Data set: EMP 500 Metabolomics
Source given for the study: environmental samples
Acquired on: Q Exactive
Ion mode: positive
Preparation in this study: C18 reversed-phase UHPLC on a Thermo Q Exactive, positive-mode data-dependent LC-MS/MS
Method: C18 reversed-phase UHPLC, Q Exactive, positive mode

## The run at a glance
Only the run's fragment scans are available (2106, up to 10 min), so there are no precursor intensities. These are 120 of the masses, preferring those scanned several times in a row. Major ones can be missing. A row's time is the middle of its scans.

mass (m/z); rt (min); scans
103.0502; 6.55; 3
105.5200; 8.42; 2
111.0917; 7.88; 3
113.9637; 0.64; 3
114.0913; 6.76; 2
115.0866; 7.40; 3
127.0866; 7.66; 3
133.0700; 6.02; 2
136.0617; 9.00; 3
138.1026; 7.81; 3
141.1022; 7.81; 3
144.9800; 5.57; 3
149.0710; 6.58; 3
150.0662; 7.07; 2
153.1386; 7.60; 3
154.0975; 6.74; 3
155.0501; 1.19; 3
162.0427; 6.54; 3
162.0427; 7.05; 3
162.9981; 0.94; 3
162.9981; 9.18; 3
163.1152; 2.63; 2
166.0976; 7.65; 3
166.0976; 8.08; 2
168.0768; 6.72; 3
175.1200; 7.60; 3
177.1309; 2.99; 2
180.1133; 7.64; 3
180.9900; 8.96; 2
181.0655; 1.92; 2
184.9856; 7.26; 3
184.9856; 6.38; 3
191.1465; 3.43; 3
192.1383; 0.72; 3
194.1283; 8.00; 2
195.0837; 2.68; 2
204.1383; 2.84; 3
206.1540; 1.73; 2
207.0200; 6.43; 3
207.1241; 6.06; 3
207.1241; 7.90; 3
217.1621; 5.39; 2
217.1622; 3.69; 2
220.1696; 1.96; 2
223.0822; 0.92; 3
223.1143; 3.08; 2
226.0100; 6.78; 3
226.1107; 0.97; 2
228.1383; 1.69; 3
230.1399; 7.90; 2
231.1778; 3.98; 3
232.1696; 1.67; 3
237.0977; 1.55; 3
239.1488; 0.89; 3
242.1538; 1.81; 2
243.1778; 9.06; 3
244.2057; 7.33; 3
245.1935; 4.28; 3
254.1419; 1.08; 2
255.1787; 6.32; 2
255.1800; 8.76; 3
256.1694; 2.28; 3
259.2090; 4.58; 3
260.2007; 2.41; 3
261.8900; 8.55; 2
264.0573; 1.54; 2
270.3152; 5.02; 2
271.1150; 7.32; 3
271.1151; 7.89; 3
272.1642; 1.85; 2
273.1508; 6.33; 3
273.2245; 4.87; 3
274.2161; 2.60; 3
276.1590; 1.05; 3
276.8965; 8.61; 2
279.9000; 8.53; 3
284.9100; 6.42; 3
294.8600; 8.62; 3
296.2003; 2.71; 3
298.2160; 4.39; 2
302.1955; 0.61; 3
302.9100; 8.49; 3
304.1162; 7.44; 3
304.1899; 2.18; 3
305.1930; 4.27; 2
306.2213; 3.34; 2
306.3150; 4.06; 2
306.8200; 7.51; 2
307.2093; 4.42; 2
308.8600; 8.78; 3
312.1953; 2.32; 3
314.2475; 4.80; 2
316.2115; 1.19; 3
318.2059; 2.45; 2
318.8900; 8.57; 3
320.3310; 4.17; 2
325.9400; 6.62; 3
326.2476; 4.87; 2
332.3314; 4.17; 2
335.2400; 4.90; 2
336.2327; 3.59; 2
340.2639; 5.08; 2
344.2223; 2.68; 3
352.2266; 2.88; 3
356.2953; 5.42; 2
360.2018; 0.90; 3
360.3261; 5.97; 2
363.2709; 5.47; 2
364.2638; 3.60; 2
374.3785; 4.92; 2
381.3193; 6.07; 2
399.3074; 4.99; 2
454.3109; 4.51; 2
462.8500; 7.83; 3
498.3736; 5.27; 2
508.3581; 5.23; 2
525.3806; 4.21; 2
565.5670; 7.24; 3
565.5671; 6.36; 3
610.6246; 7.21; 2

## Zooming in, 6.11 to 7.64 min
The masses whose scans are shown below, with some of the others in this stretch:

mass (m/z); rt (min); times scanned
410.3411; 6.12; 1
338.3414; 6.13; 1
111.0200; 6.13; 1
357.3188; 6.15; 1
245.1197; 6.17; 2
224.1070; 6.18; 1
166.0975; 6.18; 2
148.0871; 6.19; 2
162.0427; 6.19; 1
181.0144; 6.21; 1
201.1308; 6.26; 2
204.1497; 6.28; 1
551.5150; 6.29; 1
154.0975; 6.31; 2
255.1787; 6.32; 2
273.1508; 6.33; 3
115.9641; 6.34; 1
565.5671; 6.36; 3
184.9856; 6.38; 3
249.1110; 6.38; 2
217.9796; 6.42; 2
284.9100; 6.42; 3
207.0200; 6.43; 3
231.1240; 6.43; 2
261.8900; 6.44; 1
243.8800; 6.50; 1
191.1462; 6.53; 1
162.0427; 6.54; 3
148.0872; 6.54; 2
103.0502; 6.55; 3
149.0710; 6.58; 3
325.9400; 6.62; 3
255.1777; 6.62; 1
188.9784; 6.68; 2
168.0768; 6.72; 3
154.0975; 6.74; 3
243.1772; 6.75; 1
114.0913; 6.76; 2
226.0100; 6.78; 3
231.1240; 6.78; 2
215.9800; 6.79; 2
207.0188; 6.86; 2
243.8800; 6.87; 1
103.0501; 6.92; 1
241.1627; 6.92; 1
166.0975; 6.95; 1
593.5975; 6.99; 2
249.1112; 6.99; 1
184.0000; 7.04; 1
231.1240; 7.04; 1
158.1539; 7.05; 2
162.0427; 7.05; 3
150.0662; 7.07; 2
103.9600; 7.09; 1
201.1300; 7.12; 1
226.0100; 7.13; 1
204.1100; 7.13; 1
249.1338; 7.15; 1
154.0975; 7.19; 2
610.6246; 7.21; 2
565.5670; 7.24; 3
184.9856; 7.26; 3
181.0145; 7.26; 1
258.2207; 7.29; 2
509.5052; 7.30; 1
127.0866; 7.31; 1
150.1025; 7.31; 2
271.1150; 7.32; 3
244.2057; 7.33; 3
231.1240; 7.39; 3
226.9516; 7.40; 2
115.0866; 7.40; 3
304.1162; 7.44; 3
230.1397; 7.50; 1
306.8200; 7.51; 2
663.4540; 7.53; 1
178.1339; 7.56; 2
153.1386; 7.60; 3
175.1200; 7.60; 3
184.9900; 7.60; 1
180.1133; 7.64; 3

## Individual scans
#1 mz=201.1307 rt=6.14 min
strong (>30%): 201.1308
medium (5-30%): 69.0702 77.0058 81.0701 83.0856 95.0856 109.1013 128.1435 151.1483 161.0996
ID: The ion is C11H21OS+.

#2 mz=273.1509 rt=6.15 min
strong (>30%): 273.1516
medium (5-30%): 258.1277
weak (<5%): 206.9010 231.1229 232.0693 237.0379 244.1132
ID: Formula candidates: C14H25O3S+ 0.15. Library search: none.

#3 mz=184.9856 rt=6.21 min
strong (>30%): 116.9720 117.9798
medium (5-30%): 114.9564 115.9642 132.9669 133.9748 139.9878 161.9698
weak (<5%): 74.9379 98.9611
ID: Reads as inorganic or metal-containing ion.

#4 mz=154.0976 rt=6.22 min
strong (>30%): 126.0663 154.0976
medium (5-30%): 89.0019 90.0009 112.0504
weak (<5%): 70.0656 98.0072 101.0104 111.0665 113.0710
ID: The ion is C7H12N3O+.

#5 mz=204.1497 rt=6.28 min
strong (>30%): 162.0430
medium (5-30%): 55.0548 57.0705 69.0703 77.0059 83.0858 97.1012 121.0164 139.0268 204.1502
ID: Tentative composition C11H23OS+. The selected precursor is its M+1 isotope peak.

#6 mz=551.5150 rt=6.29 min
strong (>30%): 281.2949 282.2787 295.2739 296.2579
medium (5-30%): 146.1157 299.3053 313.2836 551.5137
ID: Tentative composition C34H67N2O3+.

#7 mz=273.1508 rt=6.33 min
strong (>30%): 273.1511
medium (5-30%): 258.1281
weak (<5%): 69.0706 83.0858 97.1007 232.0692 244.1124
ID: Fragments with one fitting formula: 97.1007 C7H13+, 83.0858 C6H11+, 69.0706 C5H9+. Formula candidates: C14H25O3S+ 0.39. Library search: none.

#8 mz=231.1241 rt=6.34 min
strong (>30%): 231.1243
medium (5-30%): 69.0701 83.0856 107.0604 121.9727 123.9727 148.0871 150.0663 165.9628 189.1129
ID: C12H15N4O+; most likely C12H14N4O as [M+H]+. No structure assigned.
Possible structures for C12H14N4O [M+H]+ (probability): Cc1cc(-n2c(C)nc(C)cc2=O)nc(C)n1 (in silico) 0.06 | Cc1cc(N2N=C(C3CC3)CC2=O)nc(C)n1 0.04 | none of these 0.90

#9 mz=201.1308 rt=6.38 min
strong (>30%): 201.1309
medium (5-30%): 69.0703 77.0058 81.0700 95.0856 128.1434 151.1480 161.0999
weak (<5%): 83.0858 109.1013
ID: The ion is C11H21OS+.

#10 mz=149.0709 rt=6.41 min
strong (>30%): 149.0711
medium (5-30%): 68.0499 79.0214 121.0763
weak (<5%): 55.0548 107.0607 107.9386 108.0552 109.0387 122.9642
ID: The ion is C8H9N2O+.

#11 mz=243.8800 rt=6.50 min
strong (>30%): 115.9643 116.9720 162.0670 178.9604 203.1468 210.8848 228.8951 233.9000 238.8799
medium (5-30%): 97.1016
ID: Reads as inorganic or metal-containing ion.

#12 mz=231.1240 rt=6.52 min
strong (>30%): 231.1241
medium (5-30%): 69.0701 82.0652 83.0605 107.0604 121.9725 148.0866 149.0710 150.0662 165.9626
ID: C12H15N4O+; most likely C12H14N4O as [M+H]+. No structure assigned.
Possible structures for C12H14N4O [M+H]+ (probability): Cc1cc(-n2c(C)nc(C)cc2=O)nc(C)n1 (in silico) 0.06 | Cc1cc(N2N=C(C3CC3)CC2=O)nc(C)n1 0.04 | none of these 0.90

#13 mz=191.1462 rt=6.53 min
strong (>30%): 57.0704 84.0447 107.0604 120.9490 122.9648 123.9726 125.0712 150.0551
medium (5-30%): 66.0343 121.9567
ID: Tentative composition C10H23OS+. This spectrum alone may not be enough to confirm it. Some main peaks are unassigned, so the spectrum may be mixed.

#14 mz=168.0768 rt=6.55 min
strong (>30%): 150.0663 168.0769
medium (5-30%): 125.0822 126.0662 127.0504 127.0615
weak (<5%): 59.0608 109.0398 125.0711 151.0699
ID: C7H10N3O2+; most likely C7H9N3O2 as [M+H]+. No structure assigned.
Possible structures for C7H9N3O2 [M+H]+ (probability): N-(6-methoxypyrimidin-4-yl)acetamide, COc1cc(NC(C)=O)ncn1 0.06 | CC(=O)c1c(N)nc(C)[nH]c1=O (in silico) 0.04 | N-(2-methyl-6-oxo-1H-pyrimidin-4-yl)acetamide, CC(=O)Nc1cc(=O)[nH]c(C)n1 (in silico) 0.03 | none of these 0.87

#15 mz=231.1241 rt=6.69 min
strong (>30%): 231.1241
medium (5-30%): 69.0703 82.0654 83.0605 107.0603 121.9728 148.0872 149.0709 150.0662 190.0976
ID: The ion is C12H15N4O+.

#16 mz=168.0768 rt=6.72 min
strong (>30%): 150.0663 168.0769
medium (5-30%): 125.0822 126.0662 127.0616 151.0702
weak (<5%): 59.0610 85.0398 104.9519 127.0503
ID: C7H10N3O2+; most likely C7H9N3O2 as [M+H]+. No structure assigned.
Possible structures for C7H9N3O2 [M+H]+ (probability): N-(6-methoxypyrimidin-4-yl)acetamide, COc1cc(NC(C)=O)ncn1 0.06 | CC(=O)c1c(N)nc(C)[nH]c1=O (in silico) 0.04 | N-(2-methyl-6-oxo-1H-pyrimidin-4-yl)acetamide, CC(=O)Nc1cc(=O)[nH]c(C)n1 (in silico) 0.03 | none of these 0.87

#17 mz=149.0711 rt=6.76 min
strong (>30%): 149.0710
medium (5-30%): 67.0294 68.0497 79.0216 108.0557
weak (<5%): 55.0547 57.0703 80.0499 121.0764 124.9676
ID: The ion is C8H9N2O+.

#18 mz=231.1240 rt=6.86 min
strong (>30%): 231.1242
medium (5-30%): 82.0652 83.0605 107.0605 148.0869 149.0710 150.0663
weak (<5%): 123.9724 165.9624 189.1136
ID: C12H15N4O+; most likely C12H14N4O as [M+H]+. No structure assigned.
Possible structures for C12H14N4O [M+H]+ (probability): Cc1cc(-n2c(C)nc(C)cc2=O)nc(C)n1 (in silico) 0.06 | Cc1cc(N2N=C(C3CC3)CC2=O)nc(C)n1 0.04 | none of these 0.90

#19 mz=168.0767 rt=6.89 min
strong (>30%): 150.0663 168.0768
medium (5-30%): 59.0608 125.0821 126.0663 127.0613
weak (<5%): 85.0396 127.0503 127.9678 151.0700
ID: C7H10N3O2+; most likely C7H9N3O2 as [M+H]+. No structure assigned.
Possible structures for C7H9N3O2 [M+H]+ (probability): N-(6-methoxypyrimidin-4-yl)acetamide, COc1cc(NC(C)=O)ncn1 0.06 | CC(=O)c1c(N)nc(C)[nH]c1=O (in silico) 0.04 | N-(2-methyl-6-oxo-1H-pyrimidin-4-yl)acetamide, CC(=O)Nc1cc(=O)[nH]c(C)n1 (in silico) 0.03 | none of these 0.87

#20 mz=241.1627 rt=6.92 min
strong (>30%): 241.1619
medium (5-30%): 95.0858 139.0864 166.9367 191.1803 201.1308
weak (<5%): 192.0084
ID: Fragments with one fitting formula: 95.0858 C7H11+. Formula candidates: C14H25OS+ 0.30. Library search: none.

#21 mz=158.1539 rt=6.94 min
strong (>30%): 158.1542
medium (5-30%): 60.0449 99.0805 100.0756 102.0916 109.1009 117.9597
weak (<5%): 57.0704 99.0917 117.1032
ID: C9H20NO+; most likely C9H19NO as [M+H]+. No structure assigned.
Possible structures for C9H19NO [M+H]+ (probability): N,N-dibutylformamide, CCCCN(C=O)CCCC 0.08 | N-heptylacetamide, CCCCCCCNC(C)=O 0.05 | 3-methyl-N-propylpentanamide, CCCNC(=O)CC(C)CC 0.05 | none of these 0.82

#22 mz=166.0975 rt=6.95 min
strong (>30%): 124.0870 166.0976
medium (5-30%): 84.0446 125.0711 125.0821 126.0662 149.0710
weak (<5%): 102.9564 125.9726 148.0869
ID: The ion is C8H12N3O+.

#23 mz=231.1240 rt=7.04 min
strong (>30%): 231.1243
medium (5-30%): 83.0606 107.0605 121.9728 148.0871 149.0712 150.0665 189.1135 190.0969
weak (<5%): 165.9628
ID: The ion is C12H15N4O+.

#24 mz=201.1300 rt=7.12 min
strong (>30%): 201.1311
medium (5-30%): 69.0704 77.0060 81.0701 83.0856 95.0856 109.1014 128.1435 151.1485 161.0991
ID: The ion is C11H21OS+.

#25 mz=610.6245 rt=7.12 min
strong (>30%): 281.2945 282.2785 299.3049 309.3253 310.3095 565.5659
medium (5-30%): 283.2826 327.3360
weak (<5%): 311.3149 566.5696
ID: The ion is C38H80N3O2+. Another ion of the same compound would help confirm this.

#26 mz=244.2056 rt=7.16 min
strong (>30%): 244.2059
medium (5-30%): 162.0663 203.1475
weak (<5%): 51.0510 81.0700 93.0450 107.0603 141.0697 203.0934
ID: Tentative composition C17H26N+.

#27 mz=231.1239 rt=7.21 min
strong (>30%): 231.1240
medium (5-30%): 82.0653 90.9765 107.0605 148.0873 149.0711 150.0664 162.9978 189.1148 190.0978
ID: The ion is C12H15N4O+.

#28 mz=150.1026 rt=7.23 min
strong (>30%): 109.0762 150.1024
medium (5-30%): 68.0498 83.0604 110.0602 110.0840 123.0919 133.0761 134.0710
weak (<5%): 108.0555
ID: The ion is C8H12N3+.

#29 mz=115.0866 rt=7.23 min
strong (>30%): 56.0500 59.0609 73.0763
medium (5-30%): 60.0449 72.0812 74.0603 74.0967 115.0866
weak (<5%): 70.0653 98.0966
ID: C5H11N2O+; most likely C5H10N2O as [M+H]+. No structure assigned.
Possible structures for C5H10N2O [M+H]+ (probability): N-(1-aminopropylidene)acetamide, CCC(N)=NC(C)=O 0.11 | N-ethanimidoyl-N-methylacetamide, CC(=N)N(C)C(C)=O 0.05 | none of these 0.84

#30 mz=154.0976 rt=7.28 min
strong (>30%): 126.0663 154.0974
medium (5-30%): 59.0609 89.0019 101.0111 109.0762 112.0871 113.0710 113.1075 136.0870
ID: C7H12N3O+; most likely C7H11N3O as [M+H]+. No structure assigned.
Possible structures for C7H11N3O [M+H]+ (probability): N-Acetylhistamine, CC(=O)NCCc1c[nH]cn1 0.34 | none of these 0.66

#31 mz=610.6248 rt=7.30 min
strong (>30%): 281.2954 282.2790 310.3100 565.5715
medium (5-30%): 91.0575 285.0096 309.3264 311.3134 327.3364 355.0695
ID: The ion is C38H80N3O2+. Another ion of the same compound would help confirm this.

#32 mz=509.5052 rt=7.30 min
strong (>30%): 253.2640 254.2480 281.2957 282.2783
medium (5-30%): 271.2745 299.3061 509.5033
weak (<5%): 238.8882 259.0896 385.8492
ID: C32H65N2O2+; most likely C32H64N2O2 as [M+H]+. No structure assigned. Likely class: Fatty Acyls.
Possible structures for C32H64N2O2 [M+H]+ (probability): N-[2-(tetradecanoylamino)ethyl]hexadecanamide, CCCCCCCCCCCCCCCC(=O)NCCNC(=O)CCCCCCCCCCCCC 0.50 | none of these 0.50

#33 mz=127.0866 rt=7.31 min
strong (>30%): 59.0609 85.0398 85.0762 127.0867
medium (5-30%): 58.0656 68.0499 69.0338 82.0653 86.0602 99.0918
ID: C6H11N2O+; most likely C6H10N2O as [M+H]+. No structure assigned.
Possible structures for C6H10N2O [M+H]+ (probability): 2,4-dimethyl-4,5-dihydro-1H-pyrimidin-6-one, CC1=NC(C)CC(=O)N1 0.45 | 2-methyl-1,4,5,6-tetrahydro-1,3-diazepin-7-one, CC1=NCCCC(=O)N1 0.06 | none of these 0.49

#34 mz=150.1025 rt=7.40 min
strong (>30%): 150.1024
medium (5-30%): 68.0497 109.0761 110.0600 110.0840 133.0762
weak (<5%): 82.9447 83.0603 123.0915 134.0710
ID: The ion is C8H12N3+.

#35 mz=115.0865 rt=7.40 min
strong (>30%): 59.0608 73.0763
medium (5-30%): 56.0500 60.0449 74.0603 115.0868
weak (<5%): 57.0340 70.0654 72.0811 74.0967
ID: C5H11N2O+; most likely C5H10N2O as [M+H]+. No structure assigned.
Possible structures for C5H10N2O [M+H]+ (probability): N-(1-aminopropylidene)acetamide, CCC(N)=NC(C)=O 0.11 | N-ethanimidoyl-N-methylacetamide, CC(=N)N(C)C(C)=O 0.05 | none of these 0.84

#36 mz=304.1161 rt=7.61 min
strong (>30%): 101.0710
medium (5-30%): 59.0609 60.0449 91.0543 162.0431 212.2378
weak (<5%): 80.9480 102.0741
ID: Fragments with one fitting formula: 101.0710 C4H9N2O+, 91.0543 C7H7+, 60.0449 C2H6NO+, 59.0609 C2H7N2+. Possible markers: 91.0543 (benzyl or tropylium). Formula candidates: C12H14N7O3+ 0.10. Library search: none.

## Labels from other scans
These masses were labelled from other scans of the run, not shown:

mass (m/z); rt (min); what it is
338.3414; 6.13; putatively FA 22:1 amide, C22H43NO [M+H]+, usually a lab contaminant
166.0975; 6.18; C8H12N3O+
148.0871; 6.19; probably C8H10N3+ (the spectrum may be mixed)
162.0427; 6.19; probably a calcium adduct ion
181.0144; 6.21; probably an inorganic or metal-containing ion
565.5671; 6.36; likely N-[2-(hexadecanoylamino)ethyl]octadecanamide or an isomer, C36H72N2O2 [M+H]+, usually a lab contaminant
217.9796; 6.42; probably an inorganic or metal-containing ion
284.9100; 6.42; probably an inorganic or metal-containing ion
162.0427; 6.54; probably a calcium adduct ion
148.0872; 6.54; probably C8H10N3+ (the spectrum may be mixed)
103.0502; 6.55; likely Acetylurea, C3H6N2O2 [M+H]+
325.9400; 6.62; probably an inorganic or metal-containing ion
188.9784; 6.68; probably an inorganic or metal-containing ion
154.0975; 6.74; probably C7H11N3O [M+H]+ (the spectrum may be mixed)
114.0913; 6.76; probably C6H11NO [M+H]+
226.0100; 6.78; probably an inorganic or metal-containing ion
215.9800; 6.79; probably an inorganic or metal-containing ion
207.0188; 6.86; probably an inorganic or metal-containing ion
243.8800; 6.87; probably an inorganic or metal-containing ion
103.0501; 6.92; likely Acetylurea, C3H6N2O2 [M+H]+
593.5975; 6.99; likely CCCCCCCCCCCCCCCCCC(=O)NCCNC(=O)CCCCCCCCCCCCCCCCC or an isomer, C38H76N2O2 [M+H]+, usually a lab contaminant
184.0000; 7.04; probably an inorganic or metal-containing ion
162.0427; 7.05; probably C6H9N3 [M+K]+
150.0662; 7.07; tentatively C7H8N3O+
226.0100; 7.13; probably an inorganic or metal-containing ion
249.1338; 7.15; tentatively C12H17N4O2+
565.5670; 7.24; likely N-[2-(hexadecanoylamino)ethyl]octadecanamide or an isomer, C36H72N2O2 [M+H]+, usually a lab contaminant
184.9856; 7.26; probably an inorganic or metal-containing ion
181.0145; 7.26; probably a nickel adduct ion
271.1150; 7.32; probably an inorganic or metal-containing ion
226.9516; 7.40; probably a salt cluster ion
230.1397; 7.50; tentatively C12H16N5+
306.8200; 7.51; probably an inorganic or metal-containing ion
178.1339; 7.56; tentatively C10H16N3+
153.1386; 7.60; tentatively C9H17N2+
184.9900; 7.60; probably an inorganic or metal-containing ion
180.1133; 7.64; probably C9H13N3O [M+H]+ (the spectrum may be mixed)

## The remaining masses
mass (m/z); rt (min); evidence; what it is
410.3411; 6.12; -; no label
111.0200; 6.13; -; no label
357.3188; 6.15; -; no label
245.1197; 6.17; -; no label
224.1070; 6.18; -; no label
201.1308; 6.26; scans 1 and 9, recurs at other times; C11H21OS+ (perhaps background, or a peak's tail)
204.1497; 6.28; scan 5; perhaps an isotope peak of C11H23OS+
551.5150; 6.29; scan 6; tentatively C34H67N2O3+
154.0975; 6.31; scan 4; C7H12N3O+
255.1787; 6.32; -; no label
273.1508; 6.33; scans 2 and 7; no label
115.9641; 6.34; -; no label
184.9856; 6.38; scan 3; probably an inorganic or metal-containing ion
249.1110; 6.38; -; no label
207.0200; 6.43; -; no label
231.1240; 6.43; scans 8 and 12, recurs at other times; probably C12H14N4O [M+H]+ (perhaps background, or a peak's tail)
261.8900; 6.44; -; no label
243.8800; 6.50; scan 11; probably an inorganic or metal-containing ion
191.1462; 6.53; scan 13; tentatively C10H23OS+ (the spectrum may be mixed)
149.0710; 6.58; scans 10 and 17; C8H9N2O+
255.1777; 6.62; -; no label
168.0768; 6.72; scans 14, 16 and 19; probably C7H9N3O2 [M+H]+
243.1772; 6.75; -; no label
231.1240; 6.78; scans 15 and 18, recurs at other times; probably C12H14N4O [M+H]+ (perhaps background, or a peak's tail)
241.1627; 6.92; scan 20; no label
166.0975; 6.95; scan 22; C8H12N3O+
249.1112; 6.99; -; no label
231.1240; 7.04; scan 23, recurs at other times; C12H15N4O+ (perhaps background, or a peak's tail)
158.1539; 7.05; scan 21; probably C9H19NO [M+H]+
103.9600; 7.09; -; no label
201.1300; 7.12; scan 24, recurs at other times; C11H21OS+ (perhaps background, or a peak's tail)
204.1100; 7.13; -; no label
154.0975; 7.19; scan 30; probably C7H11N3O [M+H]+
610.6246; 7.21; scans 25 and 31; probably C38H80N3O2+
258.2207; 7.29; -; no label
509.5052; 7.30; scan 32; probably C32H64N2O2 [M+H]+
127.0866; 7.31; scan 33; probably C6H10N2O [M+H]+
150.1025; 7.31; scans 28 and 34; C8H12N3+
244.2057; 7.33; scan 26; tentatively C17H26N+
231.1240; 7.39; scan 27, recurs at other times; C12H15N4O+ (perhaps background, or a peak's tail)
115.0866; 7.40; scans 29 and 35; probably C5H10N2O [M+H]+
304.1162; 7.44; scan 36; no label
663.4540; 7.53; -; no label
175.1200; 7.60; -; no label